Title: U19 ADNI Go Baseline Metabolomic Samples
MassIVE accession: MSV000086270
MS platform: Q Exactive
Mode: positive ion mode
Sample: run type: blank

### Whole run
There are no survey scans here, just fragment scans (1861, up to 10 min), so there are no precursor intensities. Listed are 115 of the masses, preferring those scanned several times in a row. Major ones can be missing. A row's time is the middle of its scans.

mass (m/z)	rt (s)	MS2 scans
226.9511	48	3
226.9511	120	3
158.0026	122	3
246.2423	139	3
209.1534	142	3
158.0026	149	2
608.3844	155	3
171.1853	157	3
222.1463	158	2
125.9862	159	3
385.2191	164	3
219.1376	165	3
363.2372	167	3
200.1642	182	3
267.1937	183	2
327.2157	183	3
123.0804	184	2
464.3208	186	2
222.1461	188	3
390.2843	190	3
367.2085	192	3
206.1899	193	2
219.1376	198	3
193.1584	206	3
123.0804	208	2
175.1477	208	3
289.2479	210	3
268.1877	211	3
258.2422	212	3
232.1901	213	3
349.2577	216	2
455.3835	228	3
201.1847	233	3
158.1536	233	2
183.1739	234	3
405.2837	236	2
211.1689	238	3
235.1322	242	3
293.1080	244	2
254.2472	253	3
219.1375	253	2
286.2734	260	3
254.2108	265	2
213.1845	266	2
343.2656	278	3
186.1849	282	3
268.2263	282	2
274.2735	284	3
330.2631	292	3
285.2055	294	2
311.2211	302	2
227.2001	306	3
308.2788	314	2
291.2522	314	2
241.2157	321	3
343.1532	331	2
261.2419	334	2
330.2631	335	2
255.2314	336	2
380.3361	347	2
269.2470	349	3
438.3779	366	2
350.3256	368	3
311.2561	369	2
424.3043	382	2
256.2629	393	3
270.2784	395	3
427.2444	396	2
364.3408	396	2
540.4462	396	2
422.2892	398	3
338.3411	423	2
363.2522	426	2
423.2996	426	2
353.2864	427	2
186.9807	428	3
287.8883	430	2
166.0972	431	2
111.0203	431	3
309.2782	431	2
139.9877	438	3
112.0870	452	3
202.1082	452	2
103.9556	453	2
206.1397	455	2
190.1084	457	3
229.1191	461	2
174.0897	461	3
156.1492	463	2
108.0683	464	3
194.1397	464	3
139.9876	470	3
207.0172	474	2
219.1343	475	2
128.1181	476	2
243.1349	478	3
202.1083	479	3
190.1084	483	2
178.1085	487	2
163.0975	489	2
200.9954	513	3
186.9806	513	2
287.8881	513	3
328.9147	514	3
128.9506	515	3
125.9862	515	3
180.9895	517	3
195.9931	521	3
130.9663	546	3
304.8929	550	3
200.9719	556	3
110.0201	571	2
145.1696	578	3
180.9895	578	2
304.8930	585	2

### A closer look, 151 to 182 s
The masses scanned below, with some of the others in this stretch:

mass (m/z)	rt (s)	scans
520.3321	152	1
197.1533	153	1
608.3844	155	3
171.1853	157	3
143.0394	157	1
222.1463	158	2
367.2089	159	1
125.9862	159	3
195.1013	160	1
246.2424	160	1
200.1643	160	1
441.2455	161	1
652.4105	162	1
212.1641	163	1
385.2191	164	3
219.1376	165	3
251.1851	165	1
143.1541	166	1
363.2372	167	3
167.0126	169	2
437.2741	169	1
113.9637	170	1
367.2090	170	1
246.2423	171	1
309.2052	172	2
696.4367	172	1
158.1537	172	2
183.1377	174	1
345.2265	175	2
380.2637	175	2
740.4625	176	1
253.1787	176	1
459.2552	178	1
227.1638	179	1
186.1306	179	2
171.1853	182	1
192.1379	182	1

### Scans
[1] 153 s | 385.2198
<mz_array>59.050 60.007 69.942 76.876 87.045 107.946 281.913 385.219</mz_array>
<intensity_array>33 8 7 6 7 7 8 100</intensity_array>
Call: Likely formula C18H34O7 ([M+Na]+, ion C18H34NaO7+). This ion alone may not settle the call.
Assigned peaks:
- 59.050 C3H7O+
- 87.045 C4H7O2+
- 385.219 C18H34NaO7+ precursor

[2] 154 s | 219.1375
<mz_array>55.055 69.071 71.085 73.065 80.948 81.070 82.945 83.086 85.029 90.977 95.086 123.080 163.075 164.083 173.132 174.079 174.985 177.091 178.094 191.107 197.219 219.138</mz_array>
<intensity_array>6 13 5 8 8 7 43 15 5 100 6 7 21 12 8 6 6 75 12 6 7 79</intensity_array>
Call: Likely formula C14H18O2 ([M+H]+, ion C14H19O2+).

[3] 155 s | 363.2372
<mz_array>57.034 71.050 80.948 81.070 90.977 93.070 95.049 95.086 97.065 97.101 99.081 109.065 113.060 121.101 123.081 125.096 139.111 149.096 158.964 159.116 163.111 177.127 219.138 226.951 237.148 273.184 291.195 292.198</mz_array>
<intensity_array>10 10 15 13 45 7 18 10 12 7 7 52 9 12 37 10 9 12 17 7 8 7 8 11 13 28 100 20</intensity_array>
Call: Elutes with scan 1, and together they fit one molecule, C18H34O7, as [M+Na]+ there and [M+H]+ here. That would make the ion C18H35O7+.
Assigned peaks:
- 57.034 C3H5O+
- 71.050 C4H7O+
- 81.070 C6H9+
- 93.070 C7H9+
- 95.049 C6H7O+
- 95.086 C7H11+
- 97.065 C6H9O+
- 97.101 C7H13+
- 99.081 C6H11O+
- 109.065 C7H9O+
- 113.060 C6H9O2+
- 123.081 C8H11O+
- 125.096 C8H13O+
- 139.111 C9H15O+
- 149.096 C10H13O+
- 159.116 C12H15+
- 163.111 C11H15O+
- 177.127 C12H17O+
- 273.184 C18H25O2+
- 291.195 C18H27O3+

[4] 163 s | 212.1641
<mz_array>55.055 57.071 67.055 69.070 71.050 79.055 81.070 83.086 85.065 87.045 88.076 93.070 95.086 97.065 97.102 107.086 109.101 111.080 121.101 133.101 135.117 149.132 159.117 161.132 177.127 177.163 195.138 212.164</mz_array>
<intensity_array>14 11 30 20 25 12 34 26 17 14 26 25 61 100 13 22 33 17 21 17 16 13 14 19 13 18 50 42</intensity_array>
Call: Composition C12H22NO2+; not identified further.
Assigned peaks:
- 55.055 C4H7+
- 57.071 C4H9+
- 67.055 C5H7+
- 69.070 C5H9+
- 71.050 C4H7O+
- 79.055 C6H7+
- 81.070 C6H9+
- 83.086 C6H11+
- 85.065 C5H9O+
- 87.045 C4H7O2+
- 88.076 C4H10NO+
- 93.070 C7H9+
- 95.086 C7H11+
- 97.065 C6H9O+
- 97.102 C7H13+
- 107.086 C8H11+
- 109.101 C8H13+
- 111.080 C7H11O+
- 133.101 C10H13+
- 149.132 C11H17+ loss of CH5NO2
- 159.117 C12H15+ loss of 2 H2O + NH3
- 177.127 C12H17O+ loss of H2O + NH3
- 195.138 C12H19O2+ loss of NH3
- 212.164 C12H22NO2+ precursor

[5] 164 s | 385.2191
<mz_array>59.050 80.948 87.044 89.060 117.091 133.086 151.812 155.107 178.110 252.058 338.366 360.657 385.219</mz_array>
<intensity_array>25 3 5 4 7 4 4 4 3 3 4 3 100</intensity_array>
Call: Likely formula C18H34O7 ([M+Na]+, ion C18H34NaO7+). This ion alone may not settle the call.
Assigned peaks:
- 59.050 C3H7O+
- 87.044 C4H7O2+
- 89.060 C4H9O2+
- 117.091 C6H13O2+
- 133.086 C6H13O3+
- 155.107 C9H15O2+
- 385.219 C18H34NaO7+ precursor

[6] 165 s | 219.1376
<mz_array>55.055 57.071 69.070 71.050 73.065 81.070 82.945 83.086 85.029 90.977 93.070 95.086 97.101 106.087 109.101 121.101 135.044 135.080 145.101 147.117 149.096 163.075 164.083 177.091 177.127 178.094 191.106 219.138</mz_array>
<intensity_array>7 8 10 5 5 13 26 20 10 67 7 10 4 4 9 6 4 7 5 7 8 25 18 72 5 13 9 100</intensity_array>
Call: Composition C14H19O2+; not identified further.
Assigned peaks:
- 55.055 C4H7+
- 57.071 C4H9+
- 69.070 C5H9+
- 71.050 C4H7O+
- 73.065 C4H9O+
- 81.070 C6H9+
- 83.086 C6H11+
- 85.029 C4H5O2+
- 93.070 C7H9+
- 95.086 C7H11+
- 97.101 C7H13+
- 109.101 C8H13+
- 135.044 C8H7O2+ loss of C6H12
- 135.080 C9H11O+ loss of C5H8O
- 145.101 C11H13+ loss of C3H6O2
- 147.117 C11H15+ loss of C3H4O2
- 149.096 C10H13O+ loss of C4H6O
- 163.075 C10H11O2+ loss of C4H8
- 164.083 C10H12O2+•
- 177.091 C11H13O2+ loss of C3H6
- 177.127 C12H17O+ loss of C2H2O
- 191.106 C12H15O2+ loss of C2H4
- 219.138 C14H19O2+ precursor

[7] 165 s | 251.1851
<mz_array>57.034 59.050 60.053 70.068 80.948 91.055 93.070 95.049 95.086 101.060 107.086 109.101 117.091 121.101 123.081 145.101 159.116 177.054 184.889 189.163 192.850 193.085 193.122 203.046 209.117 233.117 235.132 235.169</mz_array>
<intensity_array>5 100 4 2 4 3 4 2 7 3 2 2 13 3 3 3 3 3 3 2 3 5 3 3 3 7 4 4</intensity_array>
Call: Likely formula C12H26O5 ([M+H]+, ion C12H27O5+).
Assigned peaks:
- 57.034 C3H5O+
- 59.050 C3H7O+
- 93.070 C7H9+
- 95.086 C7H11+
- 117.091 C6H13O2+
Chance of each structure for C12H26O5 [M+H]+:
- Tetrapropylene glycol, CC(O)COC(C)COC(C)COC(C)CO, p=0.48
- CC(O)COCC(C)OC(C)COCC(C)O, p=0.05
- 1-[2-[2-(2-hydroxypropoxy)propoxy]propoxy]propan-2-ol, CC(O)COCC(C)OCC(C)OCC(C)O, p=0.04
- CC(O)COC(C)COCC(C)OCC(C)O, p=0.04
- other, p=0.39

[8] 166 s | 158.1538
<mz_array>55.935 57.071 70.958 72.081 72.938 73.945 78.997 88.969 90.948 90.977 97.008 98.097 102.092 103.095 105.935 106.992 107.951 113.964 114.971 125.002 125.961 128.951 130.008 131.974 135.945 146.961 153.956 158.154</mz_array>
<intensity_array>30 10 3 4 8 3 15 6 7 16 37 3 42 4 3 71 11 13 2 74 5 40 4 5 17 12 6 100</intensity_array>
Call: Tentative composition C9H20NO+. Much of the strong signal is not assigned to this ion.

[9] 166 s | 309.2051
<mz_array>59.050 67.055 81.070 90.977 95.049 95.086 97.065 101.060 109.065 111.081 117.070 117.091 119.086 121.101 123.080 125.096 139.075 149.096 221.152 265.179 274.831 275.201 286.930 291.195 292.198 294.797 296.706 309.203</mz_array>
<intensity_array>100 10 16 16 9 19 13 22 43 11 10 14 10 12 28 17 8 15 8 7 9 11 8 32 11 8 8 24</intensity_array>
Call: Composition C18H29O4+; not identified further.
Assigned peaks:
- 59.050 C3H7O+
- 67.055 C5H7+
- 81.070 C6H9+
- 95.049 C6H7O+
- 95.086 C7H11+
- 97.065 C6H9O+
- 101.060 C5H9O2+
- 109.065 C7H9O+
- 111.081 C7H11O+
- 117.070 C9H9+
- 117.091 C6H13O2+
- 119.086 C9H11+
- 123.080 C8H11O+
- 125.096 C8H13O+
- 139.075 C8H11O2+
- 149.096 C10H13O+
- 291.195 C18H27O3+ loss of H2O
- 309.203 C18H29O4+ precursor

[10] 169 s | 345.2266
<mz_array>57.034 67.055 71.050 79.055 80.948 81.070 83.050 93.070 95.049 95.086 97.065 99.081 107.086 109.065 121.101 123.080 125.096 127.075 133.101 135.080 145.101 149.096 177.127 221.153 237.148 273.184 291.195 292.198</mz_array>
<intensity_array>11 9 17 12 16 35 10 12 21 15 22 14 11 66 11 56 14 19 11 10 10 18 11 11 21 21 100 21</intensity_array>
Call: Tentatively delta14-9-PhytoF, CCC(O)C=CC(O)C1CC(O)C(CCCCCCCC(=O)O)O1 or a related isomer (C18H32O6, [M+H]+).
Assigned peaks:
- 57.034 C3H5O+
- 67.055 C5H7+
- 71.050 C4H7O+
- 79.055 C6H7+
- 81.070 C6H9+
- 83.050 C5H7O+
- 93.070 C7H9+
- 95.049 C6H7O+
- 95.086 C7H11+
- 97.065 C6H9O+
- 99.081 C6H11O+
- 107.086 C8H11+
- 109.065 C7H9O+
- 123.080 C8H11O+
- 125.096 C8H13O+
- 127.075 C7H11O2+
- 133.101 C10H13+
- 135.080 C9H11O+
- 145.101 C11H13+
- 149.096 C10H13O+
- 177.127 C12H17O+
- 291.195 C18H27O3+ loss of 3 H2O
Chance of each structure for C18H32O6 [M+H]+:
- delta14-9-PhytoF, CCC(O)C=CC(O)C1CC(O)C(CCCCCCCC(=O)O)O1, p=0.10
- delta14-10-PhytoF, CCC(O)C=CC1OC(C(O)CCCCCCCC(=O)O)CC1O, p=0.05
- FA 18:2+4O, CCC(O)C1CC(O)C(C=CC(O)CCCCCCCC(=O)O)O1, p=0.04
- delta10-13-PhytoF, CCC1OC(C(O)C=CC(O)CCCCCCCC(=O)O)CC1O, p=0.03
- other, p=0.78

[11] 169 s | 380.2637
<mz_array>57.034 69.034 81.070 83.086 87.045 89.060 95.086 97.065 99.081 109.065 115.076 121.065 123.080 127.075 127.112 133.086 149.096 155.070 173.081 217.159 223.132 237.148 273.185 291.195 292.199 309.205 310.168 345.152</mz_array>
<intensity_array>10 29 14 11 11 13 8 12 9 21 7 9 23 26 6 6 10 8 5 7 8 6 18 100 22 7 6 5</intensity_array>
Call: Likely formula C18H34O7 ([M+NH4]+, ion C18H38NO7+).
Assigned peaks:
- 57.034 C3H5O+
- 69.034 C4H5O+
- 81.070 C6H9+
- 83.086 C6H11+
- 87.045 C4H7O2+
- 89.060 C4H9O2+
- 95.086 C7H11+
- 97.065 C6H9O+
- 99.081 C6H11O+
- 109.065 C7H9O+
- 115.076 C6H11O2+
- 121.065 C8H9O+
- 123.080 C8H11O+
- 127.075 C7H11O2+
- 127.112 C8H15O+
- 133.086 C6H13O3+
- 149.096 C10H13O+
- 155.070 C8H11O3+
- 173.081 C8H13O4+
- 217.159 C15H21O+
- 291.195 C18H27O3+
- 309.205 C18H29O4+

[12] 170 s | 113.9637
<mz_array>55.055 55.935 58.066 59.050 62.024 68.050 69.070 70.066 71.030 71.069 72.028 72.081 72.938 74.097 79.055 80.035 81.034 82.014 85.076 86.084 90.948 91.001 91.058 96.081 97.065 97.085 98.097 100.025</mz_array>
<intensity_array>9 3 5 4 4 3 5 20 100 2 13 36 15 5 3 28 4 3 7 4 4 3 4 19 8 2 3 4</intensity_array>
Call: No formula scored well. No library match.

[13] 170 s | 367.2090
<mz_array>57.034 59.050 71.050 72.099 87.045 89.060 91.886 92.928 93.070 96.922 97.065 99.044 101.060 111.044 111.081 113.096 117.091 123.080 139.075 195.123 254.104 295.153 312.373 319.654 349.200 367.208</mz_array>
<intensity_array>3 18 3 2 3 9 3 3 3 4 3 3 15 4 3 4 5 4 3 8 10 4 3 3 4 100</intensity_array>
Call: Comes out with scan 10, and the two masses fit one molecule, C18H32O6, as [M+H]+ there and [M+Na]+ here. So this ion is probably C18H32NaO6+.
Assigned peaks:
- 57.034 C3H5O+
- 59.050 C3H7O+
- 71.050 C4H7O+
- 87.045 C4H7O2+
- 89.060 C4H9O2+
- 93.070 C7H9+
- 97.065 C6H9O+
- 99.044 C5H7O2+
- 101.060 C5H9O2+
- 111.044 C6H7O2+
- 111.081 C7H11O+
- 113.096 C7H13O+
- 117.091 C6H13O2+
- 123.080 C8H11O+
- 139.075 C8H11O2+
- 195.123 C8H19O5+
- 295.153 C14H24NaO5+ loss of C4H8O
- 349.200 C18H30NaO5+ loss of H2O
- 367.208 C18H32NaO6+ precursor

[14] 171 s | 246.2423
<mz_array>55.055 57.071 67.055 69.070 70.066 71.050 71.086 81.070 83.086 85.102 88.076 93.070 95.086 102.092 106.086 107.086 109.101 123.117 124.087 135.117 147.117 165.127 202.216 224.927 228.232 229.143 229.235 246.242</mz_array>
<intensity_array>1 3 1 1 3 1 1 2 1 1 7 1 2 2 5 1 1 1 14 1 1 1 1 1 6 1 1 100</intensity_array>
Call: Composition C14H32NO2+; not identified further. Class: Fatty Acyls.
Assigned peaks:
- 55.055 C4H7+
- 57.071 C4H9+
- 67.055 C5H7+
- 69.070 C5H9+
- 71.050 C4H7O+
- 71.086 C5H11+
- 81.070 C6H9+
- 83.086 C6H11+
- 85.102 C6H13+
- 95.086 C7H11+
- 107.086 C8H11+
- 109.101 C8H13+
- 228.232 C14H30NO+ loss of H2O
- 246.242 C14H32NO2+ precursor

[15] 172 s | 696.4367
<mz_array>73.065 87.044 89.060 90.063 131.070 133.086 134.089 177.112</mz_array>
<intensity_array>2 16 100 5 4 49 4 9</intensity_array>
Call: Likely HO-PEG15-OH, OCCOCCOCCOCCOCCOCCOCCOCCOCCOCCOCCOCCOCCOCCOCCO (C30H62O16, [M+NH4]+).
Assigned peaks:
- 87.044 C4H7O2+
- 89.060 C4H9O2+
- 131.070 C6H11O3+
- 133.086 C6H13O3+
- 177.112 C8H17O4+
Chance of each structure for C30H62O16 [M+NH4]+:
- HO-PEG15-OH, OCCOCCOCCOCCOCCOCCOCCOCCOCCOCCOCCOCCOCCOCCOCCO, p=0.89
- other, p=0.11

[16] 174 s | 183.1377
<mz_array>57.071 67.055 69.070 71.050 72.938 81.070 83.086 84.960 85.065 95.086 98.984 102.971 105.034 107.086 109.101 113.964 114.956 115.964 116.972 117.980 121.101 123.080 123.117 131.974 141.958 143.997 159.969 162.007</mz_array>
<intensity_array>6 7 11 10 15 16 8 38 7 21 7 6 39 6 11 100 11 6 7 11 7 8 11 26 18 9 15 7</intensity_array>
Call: Composition C11H19O2+; not identified further. Much of the strong signal is not assigned to this ion.

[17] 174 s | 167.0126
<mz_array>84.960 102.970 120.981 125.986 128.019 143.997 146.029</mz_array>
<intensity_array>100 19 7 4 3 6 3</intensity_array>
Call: Reads as inorganic or metal-containing ion.

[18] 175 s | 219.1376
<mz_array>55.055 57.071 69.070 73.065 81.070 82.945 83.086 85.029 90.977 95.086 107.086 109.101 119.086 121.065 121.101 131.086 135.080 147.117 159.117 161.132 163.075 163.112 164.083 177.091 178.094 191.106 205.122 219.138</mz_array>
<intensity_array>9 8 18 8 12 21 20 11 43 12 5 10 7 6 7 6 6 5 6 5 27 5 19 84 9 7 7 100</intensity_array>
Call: Composition C14H19O2+; not identified further.
Assigned peaks:
- 55.055 C4H7+
- 57.071 C4H9+
- 69.070 C5H9+
- 73.065 C4H9O+
- 81.070 C6H9+
- 83.086 C6H11+
- 85.029 C4H5O2+
- 95.086 C7H11+
- 107.086 C8H11+
- 109.101 C8H13+
- 119.086 C9H11+
- 121.065 C8H9O+ loss of C6H10O
- 131.086 C10H11+ loss of C4H8O2
- 135.080 C9H11O+ loss of C5H8O
- 147.117 C11H15+ loss of C3H4O2
- 159.117 C12H15+ loss of C2H4O2
- 161.132 C12H17+ loss of C2H2O2
- 163.075 C10H11O2+ loss of C4H8
- 163.112 C11H15O+ loss of C3H4O
- 164.083 C10H12O2+•
- 177.091 C11H13O2+ loss of C3H6
- 191.106 C12H15O2+ loss of C2H4
- 205.122 C13H17O2+ loss of CH2
- 219.138 C14H19O2+ precursor

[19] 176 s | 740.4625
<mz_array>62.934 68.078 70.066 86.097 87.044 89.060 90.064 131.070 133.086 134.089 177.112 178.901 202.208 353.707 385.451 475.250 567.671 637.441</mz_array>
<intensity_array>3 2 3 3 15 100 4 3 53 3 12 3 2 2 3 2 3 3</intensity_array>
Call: Likely HO-PEG16-OH, OCCOCCOCCOCCOCCOCCOCCOCCOCCOCCOCCOCCOCCOCCOCCOCCO (C32H66O17, [M+NH4]+).
Assigned peaks:
- 87.044 C4H7O2+
- 89.060 C4H9O2+
- 133.086 C6H13O3+
- 177.112 C8H17O4+
Chance of each structure for C32H66O17 [M+NH4]+:
- HO-PEG16-OH, OCCOCCOCCOCCOCCOCCOCCOCCOCCOCCOCCOCCOCCOCCOCCOCCO, p=0.83
- other, p=0.17

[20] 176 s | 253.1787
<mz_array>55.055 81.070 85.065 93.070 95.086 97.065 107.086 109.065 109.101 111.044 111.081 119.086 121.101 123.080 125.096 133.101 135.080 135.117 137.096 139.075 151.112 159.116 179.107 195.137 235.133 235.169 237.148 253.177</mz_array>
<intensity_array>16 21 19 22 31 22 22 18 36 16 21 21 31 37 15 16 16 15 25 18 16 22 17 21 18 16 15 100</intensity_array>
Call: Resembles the [M+H-H2O]+ spectrum of 2-Methyl-6-methylidene-9-propan-2-yl-11-oxatricyclo[6.2.1.01,5]undecan-8-ol (C=C1CC2(O)OC3(CC2C(C)C)C(C)CCC13, m/z 219.1743); the precursor differs by +H2O2. 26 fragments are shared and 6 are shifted. Ion formula C15H25O3+. The formula is firmer than the structure.
Assigned peaks:
- 55.055 C4H7+
- 81.070 C6H9+
- 85.065 C5H9O+
- 93.070 C7H9+
- 95.086 C7H11+
- 97.065 C6H9O+
- 107.086 C8H11+
- 109.065 C7H9O+
- 109.101 C8H13+
- 111.081 C7H11O+
- 119.086 C9H11+
- 123.080 C8H11O+
- 133.101 C10H13+
- 135.080 C9H11O+
- 137.096 C9H13O+
- 139.075 C8H11O2+
- 159.116 C12H15+
- 179.107 C11H15O2+ loss of C4H10O
- 195.137 C12H19O2+ loss of C3H6O
- 235.169 C15H23O2+ loss of H2O
- 253.177 C15H25O3+ precursor

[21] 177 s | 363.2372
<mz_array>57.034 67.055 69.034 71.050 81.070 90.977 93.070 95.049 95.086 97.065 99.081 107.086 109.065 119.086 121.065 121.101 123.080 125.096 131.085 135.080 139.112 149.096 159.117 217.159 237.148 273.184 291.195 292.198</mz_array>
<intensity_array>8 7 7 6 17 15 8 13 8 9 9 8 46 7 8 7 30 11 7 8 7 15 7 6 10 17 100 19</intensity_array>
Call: This mass peaks at the same time as that of scan 1, and the two masses fit one molecule, C18H34O7, as [M+Na]+ there and [M+H]+ here. So this ion is probably C18H35O7+.
Assigned peaks:
- 57.034 C3H5O+
- 67.055 C5H7+
- 69.034 C4H5O+
- 71.050 C4H7O+
- 81.070 C6H9+
- 93.070 C7H9+
- 95.049 C6H7O+
- 95.086 C7H11+
- 97.065 C6H9O+
- 99.081 C6H11O+
- 107.086 C8H11+
- 109.065 C7H9O+
- 119.086 C9H11+
- 121.065 C8H9O+
- 123.080 C8H11O+
- 125.096 C8H13O+
- 131.085 C10H11+
- 135.080 C9H11O+
- 139.112 C9H15O+
- 149.096 C10H13O+
- 159.117 C12H15+
- 217.159 C15H21O+
- 273.184 C18H25O2+
- 291.195 C18H27O3+

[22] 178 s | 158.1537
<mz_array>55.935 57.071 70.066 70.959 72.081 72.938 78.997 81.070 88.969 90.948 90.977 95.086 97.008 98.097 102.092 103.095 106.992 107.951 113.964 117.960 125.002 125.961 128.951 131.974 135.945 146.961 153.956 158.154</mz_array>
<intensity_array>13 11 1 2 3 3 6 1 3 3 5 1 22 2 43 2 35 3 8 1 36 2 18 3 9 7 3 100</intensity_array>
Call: Composition C9H20NO+; not identified further.

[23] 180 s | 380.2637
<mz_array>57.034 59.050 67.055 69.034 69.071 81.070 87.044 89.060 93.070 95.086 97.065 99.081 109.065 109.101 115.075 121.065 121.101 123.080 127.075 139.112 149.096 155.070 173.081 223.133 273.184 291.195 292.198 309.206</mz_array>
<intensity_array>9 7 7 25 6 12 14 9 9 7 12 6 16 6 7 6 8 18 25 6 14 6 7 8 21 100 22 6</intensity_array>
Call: Likely formula C18H34O7 ([M+NH4]+, ion C18H38NO7+).
Assigned peaks:
- 57.034 C3H5O+
- 59.050 C3H7O+
- 67.055 C5H7+
- 69.034 C4H5O+
- 69.071 C5H9+
- 81.070 C6H9+
- 87.044 C4H7O2+
- 89.060 C4H9O2+
- 93.070 C7H9+
- 95.086 C7H11+
- 97.065 C6H9O+
- 99.081 C6H11O+
- 109.065 C7H9O+
- 109.101 C8H13+
- 115.075 C6H11O2+
- 121.065 C8H9O+
- 123.080 C8H11O+
- 127.075 C7H11O2+
- 139.112 C9H15O+
- 149.096 C10H13O+
- 155.070 C8H11O3+
- 173.081 C8H13O4+
- 291.195 C18H27O3+
- 309.206 C18H29O4+

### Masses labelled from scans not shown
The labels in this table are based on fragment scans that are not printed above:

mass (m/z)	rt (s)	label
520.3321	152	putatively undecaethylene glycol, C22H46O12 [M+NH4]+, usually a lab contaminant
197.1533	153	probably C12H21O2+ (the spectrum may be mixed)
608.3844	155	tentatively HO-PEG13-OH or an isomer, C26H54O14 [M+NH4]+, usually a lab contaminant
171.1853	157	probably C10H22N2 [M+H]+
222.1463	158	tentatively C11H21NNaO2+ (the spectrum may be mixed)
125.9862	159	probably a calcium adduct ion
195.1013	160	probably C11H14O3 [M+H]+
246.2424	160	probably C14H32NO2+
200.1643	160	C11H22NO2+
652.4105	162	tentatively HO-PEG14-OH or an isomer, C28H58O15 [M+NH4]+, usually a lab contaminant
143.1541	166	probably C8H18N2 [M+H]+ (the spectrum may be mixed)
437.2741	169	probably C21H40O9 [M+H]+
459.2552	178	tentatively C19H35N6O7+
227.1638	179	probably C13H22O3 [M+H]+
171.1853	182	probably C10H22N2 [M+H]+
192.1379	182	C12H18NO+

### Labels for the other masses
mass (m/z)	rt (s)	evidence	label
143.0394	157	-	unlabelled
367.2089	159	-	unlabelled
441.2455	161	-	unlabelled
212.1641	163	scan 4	C12H22NO2+
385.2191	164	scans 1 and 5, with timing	probably [M+Na]+ of the molecule that gives 363.2372 (C18H34O7)
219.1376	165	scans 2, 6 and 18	probably C14H18O2 [M+H]+
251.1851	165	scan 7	probably C12H26O5 [M+H]+
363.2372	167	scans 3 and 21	probably C18H34O7 [M+H]+
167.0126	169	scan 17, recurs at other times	probably an inorganic or metal-containing ion (perhaps background, or a peak's tail)
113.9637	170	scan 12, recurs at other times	unlabelled (perhaps background, or a peak's tail)
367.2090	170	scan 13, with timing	probably [M+Na]+ of the molecule that gives 345.2265 (tentatively delta14-9-PhytoF or an isomer)
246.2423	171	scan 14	C14H32NO2+
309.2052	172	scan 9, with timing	probably [M+H-2H2O]+ of the molecule that gives 345.2265 (tentatively delta14-9-PhytoF or an isomer)
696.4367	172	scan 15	likely HO-PEG15-OH, C30H62O16 [M+NH4]+, usually a lab contaminant
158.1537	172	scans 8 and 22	tentatively C9H20NO+ (the spectrum may be mixed)
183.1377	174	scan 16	probably C11H19O2+ (the spectrum may be mixed)
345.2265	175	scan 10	tentatively delta14-9-PhytoF or an isomer, C18H32O6 [M+H]+
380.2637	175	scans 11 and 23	probably C18H34O7 [M+NH4]+
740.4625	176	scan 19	likely HO-PEG16-OH, C32H66O17 [M+NH4]+, usually a lab contaminant
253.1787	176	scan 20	C15H25O3+
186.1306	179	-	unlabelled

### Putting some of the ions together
- At 167 s, 2 masses probably come from one molecule, C18H34O7: 363.2372 [M+H]+ and 385.2191 [M+Na]+.
- At 175 s, 3 masses probably come from one molecule, tentatively delta14-9-PhytoF or an isomer (C18H32O6): 345.2265 [M+H]+, 367.2090 [M+Na]+ and 309.2052 [M+H-2H2O]+.